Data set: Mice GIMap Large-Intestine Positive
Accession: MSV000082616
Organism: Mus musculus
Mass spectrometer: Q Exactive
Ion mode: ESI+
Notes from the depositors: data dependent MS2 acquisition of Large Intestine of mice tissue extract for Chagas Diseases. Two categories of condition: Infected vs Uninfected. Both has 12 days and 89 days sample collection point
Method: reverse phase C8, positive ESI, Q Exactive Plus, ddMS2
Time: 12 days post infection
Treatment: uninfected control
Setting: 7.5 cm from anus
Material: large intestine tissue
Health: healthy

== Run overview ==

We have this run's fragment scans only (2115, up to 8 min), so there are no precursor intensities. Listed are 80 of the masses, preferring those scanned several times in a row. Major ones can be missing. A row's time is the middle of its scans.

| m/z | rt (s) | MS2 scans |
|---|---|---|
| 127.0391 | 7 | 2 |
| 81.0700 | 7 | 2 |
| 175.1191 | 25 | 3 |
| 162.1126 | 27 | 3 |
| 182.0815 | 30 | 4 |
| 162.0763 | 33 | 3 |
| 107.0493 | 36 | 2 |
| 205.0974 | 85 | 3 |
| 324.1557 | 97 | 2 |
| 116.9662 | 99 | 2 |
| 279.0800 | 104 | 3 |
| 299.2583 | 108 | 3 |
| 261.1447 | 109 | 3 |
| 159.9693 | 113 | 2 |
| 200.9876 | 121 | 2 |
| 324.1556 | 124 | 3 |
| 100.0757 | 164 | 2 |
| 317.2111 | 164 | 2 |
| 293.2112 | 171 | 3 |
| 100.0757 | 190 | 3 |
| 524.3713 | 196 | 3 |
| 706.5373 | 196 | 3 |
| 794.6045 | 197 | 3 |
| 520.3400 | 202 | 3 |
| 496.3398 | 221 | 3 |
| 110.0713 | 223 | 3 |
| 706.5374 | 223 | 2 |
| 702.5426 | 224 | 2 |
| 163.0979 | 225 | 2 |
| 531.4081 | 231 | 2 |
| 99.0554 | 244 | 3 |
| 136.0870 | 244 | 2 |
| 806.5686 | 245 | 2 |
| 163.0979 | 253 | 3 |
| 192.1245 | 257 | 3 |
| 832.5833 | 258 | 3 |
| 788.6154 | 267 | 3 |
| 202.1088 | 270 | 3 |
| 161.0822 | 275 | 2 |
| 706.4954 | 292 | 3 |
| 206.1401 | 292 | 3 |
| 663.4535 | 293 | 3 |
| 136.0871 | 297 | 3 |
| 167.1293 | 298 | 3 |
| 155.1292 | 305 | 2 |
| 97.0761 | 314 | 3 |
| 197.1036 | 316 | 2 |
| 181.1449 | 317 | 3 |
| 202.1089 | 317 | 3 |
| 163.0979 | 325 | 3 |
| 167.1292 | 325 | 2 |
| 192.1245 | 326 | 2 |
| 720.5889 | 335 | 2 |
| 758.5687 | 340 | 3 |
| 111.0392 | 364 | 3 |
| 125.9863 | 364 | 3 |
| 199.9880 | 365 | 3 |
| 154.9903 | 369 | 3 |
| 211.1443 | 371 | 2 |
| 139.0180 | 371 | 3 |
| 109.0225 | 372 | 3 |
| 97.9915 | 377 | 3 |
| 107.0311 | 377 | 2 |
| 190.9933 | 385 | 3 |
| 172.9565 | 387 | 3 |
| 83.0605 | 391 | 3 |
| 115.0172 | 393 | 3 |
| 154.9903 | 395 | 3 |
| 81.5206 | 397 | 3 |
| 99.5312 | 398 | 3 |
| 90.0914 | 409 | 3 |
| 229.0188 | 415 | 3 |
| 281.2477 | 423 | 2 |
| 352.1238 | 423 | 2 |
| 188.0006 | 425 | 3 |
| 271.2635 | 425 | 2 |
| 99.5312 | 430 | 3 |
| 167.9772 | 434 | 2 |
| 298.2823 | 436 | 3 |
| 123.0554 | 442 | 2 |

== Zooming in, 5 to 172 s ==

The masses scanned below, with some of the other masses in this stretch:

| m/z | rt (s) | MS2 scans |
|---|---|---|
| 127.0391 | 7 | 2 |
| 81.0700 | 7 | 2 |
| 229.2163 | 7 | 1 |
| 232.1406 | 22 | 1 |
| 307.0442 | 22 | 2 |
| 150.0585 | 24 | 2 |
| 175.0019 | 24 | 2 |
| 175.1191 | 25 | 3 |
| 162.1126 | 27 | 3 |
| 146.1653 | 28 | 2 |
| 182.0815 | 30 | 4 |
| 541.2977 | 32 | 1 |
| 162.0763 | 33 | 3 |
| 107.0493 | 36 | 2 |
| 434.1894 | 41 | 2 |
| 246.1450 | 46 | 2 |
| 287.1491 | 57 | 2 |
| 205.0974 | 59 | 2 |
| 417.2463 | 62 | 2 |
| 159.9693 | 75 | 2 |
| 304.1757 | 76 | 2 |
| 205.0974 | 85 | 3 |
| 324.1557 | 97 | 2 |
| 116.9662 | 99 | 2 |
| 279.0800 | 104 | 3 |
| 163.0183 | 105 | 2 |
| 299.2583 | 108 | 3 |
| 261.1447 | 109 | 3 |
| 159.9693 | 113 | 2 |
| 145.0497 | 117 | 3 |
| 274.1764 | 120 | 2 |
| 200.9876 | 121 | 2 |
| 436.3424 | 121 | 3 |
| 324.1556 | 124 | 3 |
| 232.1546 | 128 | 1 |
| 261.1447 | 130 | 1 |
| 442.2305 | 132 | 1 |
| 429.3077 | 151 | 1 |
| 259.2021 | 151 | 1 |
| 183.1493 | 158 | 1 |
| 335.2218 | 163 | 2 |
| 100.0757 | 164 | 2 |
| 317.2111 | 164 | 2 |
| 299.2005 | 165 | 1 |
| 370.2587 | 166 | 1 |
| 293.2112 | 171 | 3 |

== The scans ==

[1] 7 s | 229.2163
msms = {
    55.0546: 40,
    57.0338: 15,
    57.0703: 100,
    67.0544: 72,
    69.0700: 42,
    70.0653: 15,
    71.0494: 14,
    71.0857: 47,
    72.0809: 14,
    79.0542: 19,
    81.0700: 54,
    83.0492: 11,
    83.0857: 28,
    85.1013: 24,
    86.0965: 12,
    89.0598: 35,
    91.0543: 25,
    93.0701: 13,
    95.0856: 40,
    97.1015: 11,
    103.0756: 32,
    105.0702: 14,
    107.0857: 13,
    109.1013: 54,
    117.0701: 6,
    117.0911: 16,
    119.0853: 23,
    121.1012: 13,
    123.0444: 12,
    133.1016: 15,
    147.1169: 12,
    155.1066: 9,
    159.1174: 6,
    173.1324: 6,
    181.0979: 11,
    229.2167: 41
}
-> Level 4: C14H28O2 | [M+H]+.
Assigned peaks:
- 229.2167 = C14H29O2+ precursor
- 121.1012 = C9H13+
- 117.0911 = C6H13O2+ (C8H16 lost)
- 109.1013 = C8H13+
- 107.0857 = C8H11+
- 103.0756 = C5H11O2+ (C9H18 lost)
- 97.1015 = C7H13+ (C7H16O2 lost)
- 95.0856 = C7H11+
- 93.0701 = C7H9+
- 85.1013 = C6H13+ (C8H16O2 lost)
- 83.0857 = C6H11+ (C8H18O2 lost)
- 83.0492 = C5H7O+
- 81.0700 = C6H9+
- 79.0542 = C6H7+
- 71.0857 = C5H11+ (C9H18O2 lost)
- 71.0494 = C4H7O+ (C10H22O lost)
- 69.0700 = C5H9+ (C9H20O2 lost)
- 67.0544 = C5H7+
- 57.0703 = C4H9+ (C10H20O2 lost)
- 57.0338 = C3H5O+ (C11H24O lost)
- 55.0546 = C4H7+ (C10H22O2 lost)

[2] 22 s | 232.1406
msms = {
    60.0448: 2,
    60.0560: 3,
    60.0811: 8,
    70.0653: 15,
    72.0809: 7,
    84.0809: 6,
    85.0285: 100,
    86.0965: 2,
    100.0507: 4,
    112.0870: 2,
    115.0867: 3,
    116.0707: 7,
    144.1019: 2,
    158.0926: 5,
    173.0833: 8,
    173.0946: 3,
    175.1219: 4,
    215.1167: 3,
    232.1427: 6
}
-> Likely formula C8H17N5O3 ([M+H]+, ion C8H18N5O3+). Estimated probability 0.94.
Chance of each structure for C8H17N5O3 [M+H]+:
- Gly-Arg, N=C(N)NCCCC(NC(=O)CN)C(=O)O: 0.47
- Arginylglycine, N=C(N)NCCCC(N)C(=O)NCC(=O)O: 0.04
- something else: 0.49
Assigned peaks:
- 232.1427 = C8H18N5O3+ precursor
- 158.0926 = C6H12N3O2+ (C2H6N2O lost)
- 116.0707 = C5H10NO2+ (C3H8N4O lost)
- 85.0285 = C4H5O2+ (C4H13N5O lost)
- 84.0809 = C5H10N+ (C3H8N4O3 lost)
- 72.0809 = C4H10N+ (C4H8N4O3 lost)
- 70.0653 = C4H8N+ (C4H10N4O3 lost)
- 60.0811 = C3H10N+ (C5H8N4O3 lost)

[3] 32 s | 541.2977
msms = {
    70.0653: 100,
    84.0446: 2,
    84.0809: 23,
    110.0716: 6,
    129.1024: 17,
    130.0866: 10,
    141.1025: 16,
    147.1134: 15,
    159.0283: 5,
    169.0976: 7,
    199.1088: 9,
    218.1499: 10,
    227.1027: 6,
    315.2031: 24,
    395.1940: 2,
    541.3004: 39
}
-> Likely formula C24H40N6O8 ([M+H]+, ion C24H41N6O8+). Estimated probability 1.00.
Chance of each structure for C24H40N6O8 [M+H]+:
- CC(NC(=O)C1CCCN1C(=O)C(CCC(=O)O)NC(=O)C1CCCN1)C(=O)NC(CCCCN)C(=O)O (in silico): 0.22
- something else: 0.78
Assigned peaks:
- 541.3004 = C24H41N6O8+ precursor
- 315.2031 = C14H27N4O4+
- 227.1027 = C10H15N2O4+
- 218.1499 = C9H20N3O3+
- 199.1088 = C9H15N2O3+
- 169.0976 = C8H13N2O2+
- 159.0283 = C6H7O5+
- 147.1134 = C6H15N2O2+
- 141.1025 = C7H13N2O+
- 130.0866 = C6H12NO2+
- 129.1024 = C6H13N2O+
- 110.0716 = C5H8N3+
- 84.0809 = C5H10N+
- 70.0653 = C4H8N+

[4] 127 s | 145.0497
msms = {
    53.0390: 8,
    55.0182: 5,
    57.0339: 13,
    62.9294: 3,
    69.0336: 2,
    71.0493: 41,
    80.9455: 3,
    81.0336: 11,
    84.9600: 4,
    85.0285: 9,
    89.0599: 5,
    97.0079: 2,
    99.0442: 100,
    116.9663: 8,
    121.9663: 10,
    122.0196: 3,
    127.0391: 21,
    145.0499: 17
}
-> The ion is C6H9O4+. Estimated probability 1.00.
Assigned peaks:
- 145.0499 = C6H9O4+ precursor
- 127.0391 = C6H7O3+ (H2O lost)
- 99.0442 = C5H7O2+ (CH2O2 lost)
- 89.0599 = C4H9O2+ (C2O2 lost)
- 85.0285 = C4H5O2+ (C2H4O2 lost)
- 81.0336 = C5H5O+ (CH2O2 + H2O lost)
- 71.0493 = C4H7O+ (C2H2O3 lost)
- 57.0339 = C3H5O+ (C3H4O3 lost)
- 55.0182 = C3H3O+ (C3H6O3 lost)
- 53.0390 = C4H5+ (C2H4O4 lost)

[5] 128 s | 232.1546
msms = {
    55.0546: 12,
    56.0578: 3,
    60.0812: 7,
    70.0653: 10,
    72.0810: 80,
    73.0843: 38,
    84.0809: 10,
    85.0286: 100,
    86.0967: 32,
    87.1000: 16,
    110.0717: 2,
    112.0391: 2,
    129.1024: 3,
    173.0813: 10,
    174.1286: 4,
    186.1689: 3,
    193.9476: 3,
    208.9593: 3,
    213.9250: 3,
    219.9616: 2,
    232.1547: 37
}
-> CAR 4:0, C11H21NO4, [M+H]+; acylcarnitine by its class-specific fragments.
Assigned peaks:
- 232.1547 = C11H22NO4+ precursor
- 173.0813 = C8H13O4+ (C3H9N lost)
- 86.0967 = C5H12N+ (C6H10O4 lost)
- 85.0286 = C4H5O2+ (C7H17NO2 lost)
- 84.0809 = C5H10N+ (C6H12O4 lost)
- 72.0810 = C4H10N+ (C7H12O4 lost)
- 70.0653 = C4H8N+ (C7H14O4 lost)
- 60.0812 = C3H10N+ (C8H12O4 lost)
- 55.0546 = C4H7+ (C7H15NO4 lost)

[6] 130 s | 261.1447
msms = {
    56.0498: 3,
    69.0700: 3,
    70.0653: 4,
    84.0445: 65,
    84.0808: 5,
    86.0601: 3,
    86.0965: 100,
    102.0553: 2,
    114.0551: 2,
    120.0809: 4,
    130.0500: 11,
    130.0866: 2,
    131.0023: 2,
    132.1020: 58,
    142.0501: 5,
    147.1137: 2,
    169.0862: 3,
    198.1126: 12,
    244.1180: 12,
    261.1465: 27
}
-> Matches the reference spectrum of gamma-Glutamylleucine. Formula C11H20N2O5, ion [M+H]+, structure CC(C)CC(NC(=O)CCC(N)C(=O)O)C(=O)O. Regioisomers cannot be ruled out by MS2.
Assigned peaks:
- 261.1465 = C11H21N2O5+ precursor
- 244.1180 = C11H18NO5+ (NH3 lost)
- 198.1126 = C10H16NO3+ (CH5NO2 lost)
- 169.0862 = C9H13O3+ (C2H8N2O2 lost)
- 142.0501 = C6H8NO3+ (C5H13NO2 lost)
- 132.1020 = C6H14NO2+ (C5H7NO3 lost)
- 130.0500 = C5H8NO3+ (C6H13NO2 lost)
- 102.0553 = C4H8NO2+ (C7H13NO3 lost)
- 86.0965 = C5H12N+ (C6H9NO5 lost)
- 86.0601 = C4H8NO+ (C7H13NO4 lost)
- 84.0445 = C4H6NO+ (C7H15NO4 lost)
- 56.0498 = C3H6N+

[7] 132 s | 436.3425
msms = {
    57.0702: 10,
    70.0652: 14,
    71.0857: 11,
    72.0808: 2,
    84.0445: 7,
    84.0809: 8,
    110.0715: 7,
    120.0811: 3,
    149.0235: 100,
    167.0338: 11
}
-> Likely formula C26H42O4 ([M+NH4]+, ion C26H46NO4+). Estimated probability 0.99. Class: Benzene and substituted derivatives.
Assigned peaks:
- 167.0338 = C8H7O4+
- 149.0235 = C8H5O3+
- 71.0857 = C5H11+
- 57.0702 = C4H9+

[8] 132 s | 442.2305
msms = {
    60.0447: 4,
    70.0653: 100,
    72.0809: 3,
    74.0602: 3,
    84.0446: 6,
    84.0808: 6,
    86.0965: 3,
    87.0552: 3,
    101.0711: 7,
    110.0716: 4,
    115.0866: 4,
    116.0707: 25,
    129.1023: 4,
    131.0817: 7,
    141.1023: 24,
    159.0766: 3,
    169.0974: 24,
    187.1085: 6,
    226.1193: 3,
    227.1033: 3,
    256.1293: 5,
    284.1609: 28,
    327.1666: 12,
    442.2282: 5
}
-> Likely formula C19H31N5O7 ([M+H]+, ion C19H32N5O7+). Estimated probability 0.99.
Chance of each structure for C19H31N5O7 [M+H]+:
- CC(NC(=O)C1CCCN1C(=O)C(C)NC(=O)C(N)CO)C(=O)N1CCCC1C(=O)O (in silico): 0.18
- something else: 0.82
Assigned peaks:
- 442.2282 = C19H32N5O7+ precursor
- 327.1666 = C14H23N4O5+ (C5H9NO2 lost)
- 284.1609 = C13H22N3O4+ (C6H10N2O3 lost)
- 256.1293 = C11H18N3O4+ (C8H14N2O3 lost)
- 187.1085 = C8H15N2O3+
- 169.0974 = C8H13N2O2+
- 141.1023 = C7H13N2O+
- 131.0817 = C5H11N2O2+
- 116.0707 = C5H10NO2+
- 115.0866 = C5H11N2O+
- 101.0711 = C4H9N2O+
- 84.0808 = C5H10N+
- 84.0446 = C4H6NO+
- 70.0653 = C4H8N+

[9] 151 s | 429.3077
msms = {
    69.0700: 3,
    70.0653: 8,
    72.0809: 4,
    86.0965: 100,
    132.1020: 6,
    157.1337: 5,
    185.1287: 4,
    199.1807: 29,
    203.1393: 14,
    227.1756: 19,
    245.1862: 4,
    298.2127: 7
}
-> Level 3: related to the [M+H]+ ion of isoleucylisoleucyllysine, CCC(C)C(N)C(=O)NC(C(=O)NC(CCCCN)C(=O)O)C(C)CC, with +C3H4O (+56.0262 Da). Likely C21H40N4O5, observed as [M+H]+. The link is tentative.
Assigned peaks:
- 298.2127 = C15H28N3O3+ (C6H13NO2 lost)
- 227.1756 = C12H23N2O2+
- 203.1393 = C9H19N2O3+
- 199.1807 = C11H23N2O+
- 185.1287 = C9H17N2O2+
- 157.1337 = C8H17N2O+
- 86.0965 = C5H12N+
- 72.0809 = C4H10N+
- 70.0653 = C4H8N+

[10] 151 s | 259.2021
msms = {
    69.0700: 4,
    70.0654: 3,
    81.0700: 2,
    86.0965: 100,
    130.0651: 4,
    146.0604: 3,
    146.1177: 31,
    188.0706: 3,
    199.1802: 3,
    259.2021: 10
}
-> Likely formula C13H26N2O3 ([M+H]+, ion C13H27N2O3+). Estimated probability 0.97.
Assigned peaks:
- 259.2021 = C13H27N2O3+ precursor
- 146.1177 = C7H16NO2+ (C6H11NO lost)
- 130.0651 = C9H8N+
- 86.0965 = C5H12N+ (C8H15NO3 lost)
- 69.0700 = C5H9+ (C8H18N2O3 lost)

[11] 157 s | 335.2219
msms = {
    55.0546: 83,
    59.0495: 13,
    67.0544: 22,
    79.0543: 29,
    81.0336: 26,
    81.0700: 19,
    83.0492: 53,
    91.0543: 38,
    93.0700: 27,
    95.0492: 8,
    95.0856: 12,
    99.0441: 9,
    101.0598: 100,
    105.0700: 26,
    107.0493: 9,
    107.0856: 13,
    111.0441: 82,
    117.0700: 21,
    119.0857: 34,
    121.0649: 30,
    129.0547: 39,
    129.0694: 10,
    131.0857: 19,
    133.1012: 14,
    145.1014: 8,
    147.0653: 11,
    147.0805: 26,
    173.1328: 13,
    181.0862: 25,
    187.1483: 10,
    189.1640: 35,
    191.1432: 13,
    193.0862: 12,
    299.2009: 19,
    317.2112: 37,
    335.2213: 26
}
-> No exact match. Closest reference: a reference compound, CCC=CCC(O)C=CC1C(O)CC2OC(=CCCCC(=O)O)CC21 ([M+H]+ 351.2166), shifted by -15.9949 (-O). Ion C20H31O4+, neutral C20H30O4. The scaffold is a hypothesis.
Assigned peaks:
- 335.2213 = C20H31O4+ precursor
- 317.2112 = C20H29O3+ (H2O lost)
- 299.2009 = C20H27O2+ (2 H2O lost)
- 187.1483 = C14H19+ (C6H12O4 lost)
- 181.0862 = C10H13O3+ (C10H18O lost)
- 147.0805 = C10H11O+ (C10H20O3 lost)
- 147.0653 = C6H11O4+ (C14H20 lost)
- 131.0857 = C10H11+
- 129.0694 = C10H9+
- 129.0547 = C6H9O3+
- 121.0649 = C8H9O+
- 119.0857 = C9H11+
- 117.0700 = C9H9+
- 111.0441 = C6H7O2+
- 107.0856 = C8H11+
- 105.0700 = C8H9+
- 101.0598 = C5H9O2+
- 95.0856 = C7H11+
- 95.0492 = C6H7O+
- 93.0700 = C7H9+
- 91.0543 = C7H7+
- 83.0492 = C5H7O+
- 81.0700 = C6H9+
- 79.0543 = C6H7+
- 67.0544 = C5H7+
- 55.0546 = C4H7+

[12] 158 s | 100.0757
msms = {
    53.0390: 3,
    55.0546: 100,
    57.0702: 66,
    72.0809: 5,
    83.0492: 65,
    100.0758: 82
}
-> The ion is C5H10NO+. Estimated probability 1.00.
Assigned peaks:
- 100.0758 = C5H10NO+ precursor
- 83.0492 = C5H7O+ (NH3 lost)
- 72.0809 = C4H10N+ (CO lost)
- 57.0702 = C4H9+ (HNCO lost)
- 55.0546 = C4H7+ (CH3NO lost)

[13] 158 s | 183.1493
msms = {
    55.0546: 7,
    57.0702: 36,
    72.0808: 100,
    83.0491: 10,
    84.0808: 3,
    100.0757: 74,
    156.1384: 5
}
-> The ion is C10H19N2O+. Estimated probability 1.00.
Assigned peaks:
- 156.1384 = C9H18NO+ (HCN lost)
- 100.0757 = C5H10NO+ (C5H9N lost)
- 83.0491 = C5H7O+ (C5H12N2 lost)
- 72.0808 = C4H10N+ (C6H9NO lost)
- 57.0702 = C4H9+ (C6H10N2O lost)
- 55.0546 = C4H7+ (C6H12N2O lost)

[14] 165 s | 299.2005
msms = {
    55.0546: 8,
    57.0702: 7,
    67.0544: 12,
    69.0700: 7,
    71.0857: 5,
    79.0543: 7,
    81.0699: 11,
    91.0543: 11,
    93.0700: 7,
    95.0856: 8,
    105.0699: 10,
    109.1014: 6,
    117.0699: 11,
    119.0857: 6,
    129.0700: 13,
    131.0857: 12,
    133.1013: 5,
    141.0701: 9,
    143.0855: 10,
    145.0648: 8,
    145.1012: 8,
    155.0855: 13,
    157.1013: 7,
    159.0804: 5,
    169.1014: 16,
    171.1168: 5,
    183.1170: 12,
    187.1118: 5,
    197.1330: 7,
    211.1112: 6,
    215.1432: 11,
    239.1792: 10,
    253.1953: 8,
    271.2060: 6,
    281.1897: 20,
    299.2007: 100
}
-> Comes out with scan 11, and the two masses fit one molecule, C20H30O4, as [M+H]+ there and [M+H-2H2O]+ here. So this ion is probably C20H27O2+.
Assigned peaks:
- 299.2007 = C20H27O2+ precursor
- 281.1897 = C20H25O+ (H2O lost)
- 271.2060 = C19H27O+ (CO lost)
- 253.1953 = C19H25+ (CH2O2 lost)
- 239.1792 = C18H23+ (C2H4O2 lost)
- 215.1432 = C15H19O+ (C5H8O lost)
- 197.1330 = C15H17+ (C5H10O2 lost)
- 187.1118 = C13H15O+ (C7H12O lost)
- 183.1170 = C14H15+ (C6H12O2 lost)
- 171.1168 = C13H15+ (C7H12O2 lost)
- 169.1014 = C13H13+ (C7H14O2 lost)
- 159.0804 = C11H11O+ (C9H16O lost)
- 157.1013 = C12H13+ (C8H14O2 lost)
- 155.0855 = C12H11+ (C8H16O2 lost)
- 145.1012 = C11H13+ (C9H14O2 lost)
- 145.0648 = C10H9O+ (C10H18O lost)
- 143.0855 = C11H11+ (C9H16O2 lost)
- 141.0701 = C11H9+ (C9H18O2 lost)
- 131.0857 = C10H11+ (C10H16O2 lost)
- 129.0700 = C10H9+ (C10H18O2 lost)
- 119.0857 = C9H11+ (C11H16O2 lost)
- 117.0699 = C9H9+ (C11H18O2 lost)
- 109.1014 = C8H13+ (C12H14O2 lost)
- 105.0699 = C8H9+ (C12H18O2 lost)
- 95.0856 = C7H11+
- 93.0700 = C7H9+
- 91.0543 = C7H7+
- 81.0699 = C6H9+
- 79.0543 = C6H7+
- 69.0700 = C5H9+
- 67.0544 = C5H7+
- 55.0546 = C4H7+

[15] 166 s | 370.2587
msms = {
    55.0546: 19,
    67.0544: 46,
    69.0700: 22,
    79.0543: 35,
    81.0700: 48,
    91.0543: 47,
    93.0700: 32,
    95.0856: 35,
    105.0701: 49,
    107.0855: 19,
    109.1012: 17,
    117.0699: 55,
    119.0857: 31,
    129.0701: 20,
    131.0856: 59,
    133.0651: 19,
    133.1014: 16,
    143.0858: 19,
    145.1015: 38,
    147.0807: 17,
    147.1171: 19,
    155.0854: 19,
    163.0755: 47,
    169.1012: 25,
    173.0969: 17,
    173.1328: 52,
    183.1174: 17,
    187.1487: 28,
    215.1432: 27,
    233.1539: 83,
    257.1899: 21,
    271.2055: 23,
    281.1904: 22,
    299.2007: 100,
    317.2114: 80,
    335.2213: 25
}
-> Prostaglandin E2, CCCCCC(O)C=CC1C(O)CC(=O)C1CC=CCCCC(=O)O or a close isomer (C20H32O5, [M+NH4]+). Estimated probability 0.90.
Chance of each structure for C20H32O5 [M+NH4]+:
- Prostaglandin E2, CCCCCC(O)C=CC1C(O)CC(=O)C1CC=CCCCC(=O)O: 0.34
- PGI2, CCCCCC(O)C=CC1C(O)CC2OC(=CCCCC(=O)O)CC21: 0.06
- CCCCCC=CCC(O)C=CC1C(=O)CC(O)C1CCCC(=O)O: 0.06
- CCCCC(O)CC=CC1C(O)CC(=O)C1CC=CCCCC(=O)O: 0.04
- CCCCCC(O)C=CC1C(O)CC2OCC(=CCCCC(=O)O)C21: 0.03
- something else: 0.47
Assigned peaks:
- 335.2213 = C20H31O4+ (H2O + NH3 lost)
- 317.2114 = C20H29O3+ (2 H2O + NH3 lost)
- 299.2007 = C20H27O2+
- 281.1904 = C20H25O+
- 271.2055 = C19H27O+
- 257.1899 = C18H25O+
- 187.1487 = C14H19+
- 183.1174 = C14H15+
- 173.1328 = C13H17+
- 173.0969 = C12H13O+
- 169.1012 = C13H13+
- 163.0755 = C10H11O2+
- 155.0854 = C12H11+
- 147.1171 = C11H15+
- 147.0807 = C10H11O+
- 145.1015 = C11H13+
- 143.0858 = C11H11+
- 133.1014 = C10H13+
- 133.0651 = C9H9O+
- 131.0856 = C10H11+
- 129.0701 = C10H9+
- 119.0857 = C9H11+
- 117.0699 = C9H9+
- 109.1012 = C8H13+
- 107.0855 = C8H11+
- 105.0701 = C8H9+
- 95.0856 = C7H11+
- 93.0700 = C7H9+
- 91.0543 = C7H7+
- 81.0700 = C6H9+
- 79.0543 = C6H7+
- 69.0700 = C5H9+
- 67.0544 = C5H7+
- 55.0546 = C4H7+

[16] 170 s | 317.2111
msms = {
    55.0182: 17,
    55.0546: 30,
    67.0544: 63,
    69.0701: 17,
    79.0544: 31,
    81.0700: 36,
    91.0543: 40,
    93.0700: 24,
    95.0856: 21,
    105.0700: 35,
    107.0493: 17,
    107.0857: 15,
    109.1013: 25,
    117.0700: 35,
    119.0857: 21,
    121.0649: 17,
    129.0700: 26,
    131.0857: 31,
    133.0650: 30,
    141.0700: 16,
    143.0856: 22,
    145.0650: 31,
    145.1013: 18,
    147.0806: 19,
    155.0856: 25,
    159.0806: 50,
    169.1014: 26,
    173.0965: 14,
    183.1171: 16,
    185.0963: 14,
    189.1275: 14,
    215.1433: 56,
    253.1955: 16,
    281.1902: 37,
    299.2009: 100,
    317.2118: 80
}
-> Appears at about the same time as scan 15, and the two masses fit one molecule, C20H32O5, as [M+NH4]+ there and [M+H-2H2O]+ here. That would make the ion C20H29O3+.
Assigned peaks:
- 317.2118 = C20H29O3+ precursor
- 299.2009 = C20H27O2+ (H2O lost)
- 281.1902 = C20H25O+ (2 H2O lost)
- 253.1955 = C19H25+ (CH2O2 + H2O lost)
- 215.1433 = C15H19O+ (C5H10O2 lost)
- 189.1275 = C13H17O+ (C7H12O2 lost)
- 185.0963 = C13H13O+ (C7H16O2 lost)
- 183.1171 = C14H15+ (C6H14O3 lost)
- 173.0965 = C12H13O+ (C8H16O2 lost)
- 169.1014 = C13H13+ (C7H16O3 lost)
- 159.0806 = C11H11O+ (C9H18O2 lost)
- 155.0856 = C12H11+ (C8H18O3 lost)
- 147.0806 = C10H11O+ (C10H18O2 lost)
- 145.1013 = C11H13+ (C9H16O3 lost)
- 145.0650 = C10H9O+ (C10H20O2 lost)
- 143.0856 = C11H11+ (C9H18O3 lost)
- 141.0700 = C11H9+ (C9H20O3 lost)
- 133.0650 = C9H9O+ (C11H20O2 lost)
- 131.0857 = C10H11+ (C10H18O3 lost)
- 129.0700 = C10H9+ (C10H20O3 lost)
- 121.0649 = C8H9O+ (C12H20O2 lost)
- 119.0857 = C9H11+ (C11H18O3 lost)
- 117.0700 = C9H9+
- 109.1013 = C8H13+
- 107.0857 = C8H11+
- 107.0493 = C7H7O+
- 105.0700 = C8H9+
- 95.0856 = C7H11+
- 93.0700 = C7H9+
- 91.0543 = C7H7+
- 81.0700 = C6H9+
- 79.0544 = C6H7+
- 69.0701 = C5H9+
- 67.0544 = C5H7+
- 55.0546 = C4H7+
- 55.0182 = C3H3O+

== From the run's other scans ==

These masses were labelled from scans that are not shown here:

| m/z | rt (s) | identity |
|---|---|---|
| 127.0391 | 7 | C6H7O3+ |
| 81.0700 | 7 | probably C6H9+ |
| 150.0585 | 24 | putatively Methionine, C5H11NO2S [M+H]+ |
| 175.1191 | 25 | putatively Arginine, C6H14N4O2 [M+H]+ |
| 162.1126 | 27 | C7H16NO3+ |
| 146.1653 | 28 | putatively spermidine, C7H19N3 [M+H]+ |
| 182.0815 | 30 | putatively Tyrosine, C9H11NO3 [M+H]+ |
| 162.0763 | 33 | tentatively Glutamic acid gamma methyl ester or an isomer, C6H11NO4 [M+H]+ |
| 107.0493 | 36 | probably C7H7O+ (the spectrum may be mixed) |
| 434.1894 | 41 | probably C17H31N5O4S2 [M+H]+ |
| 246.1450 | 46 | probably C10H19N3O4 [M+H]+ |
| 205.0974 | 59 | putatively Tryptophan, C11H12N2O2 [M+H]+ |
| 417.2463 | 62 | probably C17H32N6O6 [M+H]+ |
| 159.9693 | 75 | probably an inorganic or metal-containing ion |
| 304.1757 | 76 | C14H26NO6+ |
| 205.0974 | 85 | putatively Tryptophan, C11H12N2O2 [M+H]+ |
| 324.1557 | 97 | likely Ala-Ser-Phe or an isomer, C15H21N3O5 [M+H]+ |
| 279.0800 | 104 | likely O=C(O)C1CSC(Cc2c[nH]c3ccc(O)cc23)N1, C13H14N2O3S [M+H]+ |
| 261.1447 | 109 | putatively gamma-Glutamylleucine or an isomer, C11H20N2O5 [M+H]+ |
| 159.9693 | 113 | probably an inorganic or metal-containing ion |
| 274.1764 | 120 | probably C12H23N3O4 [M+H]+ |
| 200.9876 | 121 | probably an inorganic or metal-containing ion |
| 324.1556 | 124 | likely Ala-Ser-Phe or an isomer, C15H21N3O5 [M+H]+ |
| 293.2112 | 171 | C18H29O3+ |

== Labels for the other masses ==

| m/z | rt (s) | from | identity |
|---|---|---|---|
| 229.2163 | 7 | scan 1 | probably C14H28O2 [M+H]+ |
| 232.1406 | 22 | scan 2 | probably C8H17N5O3 [M+H]+ |
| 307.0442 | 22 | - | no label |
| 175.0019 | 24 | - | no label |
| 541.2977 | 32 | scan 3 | probably C24H40N6O8 [M+H]+ |
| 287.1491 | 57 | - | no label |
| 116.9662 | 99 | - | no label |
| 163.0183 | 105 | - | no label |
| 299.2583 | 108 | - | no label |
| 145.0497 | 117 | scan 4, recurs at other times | C6H9O4+ (perhaps background, or a peak's tail) |
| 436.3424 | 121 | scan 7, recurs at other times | probably C26H42O4 [M+NH4]+ (perhaps background, or a peak's tail) |
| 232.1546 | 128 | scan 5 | CAR 4:0, C11H21NO4 [M+H]+ |
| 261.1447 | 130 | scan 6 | putatively gamma-Glutamylleucine or an isomer, C11H20N2O5 [M+H]+ |
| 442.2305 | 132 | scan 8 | probably C19H31N5O7 [M+H]+ |
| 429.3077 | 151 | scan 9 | probably C21H40N4O5 [M+H]+ |
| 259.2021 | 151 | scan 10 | probably C13H26N2O3 [M+H]+ |
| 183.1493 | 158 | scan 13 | C10H19N2O+ |
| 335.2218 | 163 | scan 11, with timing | probably [M+H-H2O]+ of the molecule that gives 370.2587 (Prostaglandin E2 or an isomer) |
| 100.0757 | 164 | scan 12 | C5H10NO+ |
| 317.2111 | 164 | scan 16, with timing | probably [M+H-2H2O]+ of the molecule that gives 370.2587 (Prostaglandin E2 or an isomer) |
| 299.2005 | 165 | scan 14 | C20H27O2+ |
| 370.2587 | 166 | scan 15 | Prostaglandin E2 or an isomer, C20H32O5 [M+NH4]+ |

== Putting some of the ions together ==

- At 166 s, 3 masses probably come from one molecule, Prostaglandin E2 or an isomer (C20H32O5): 370.2587 [M+NH4]+, 335.2218 [M+H-H2O]+ and 317.2111 [M+H-2H2O]+.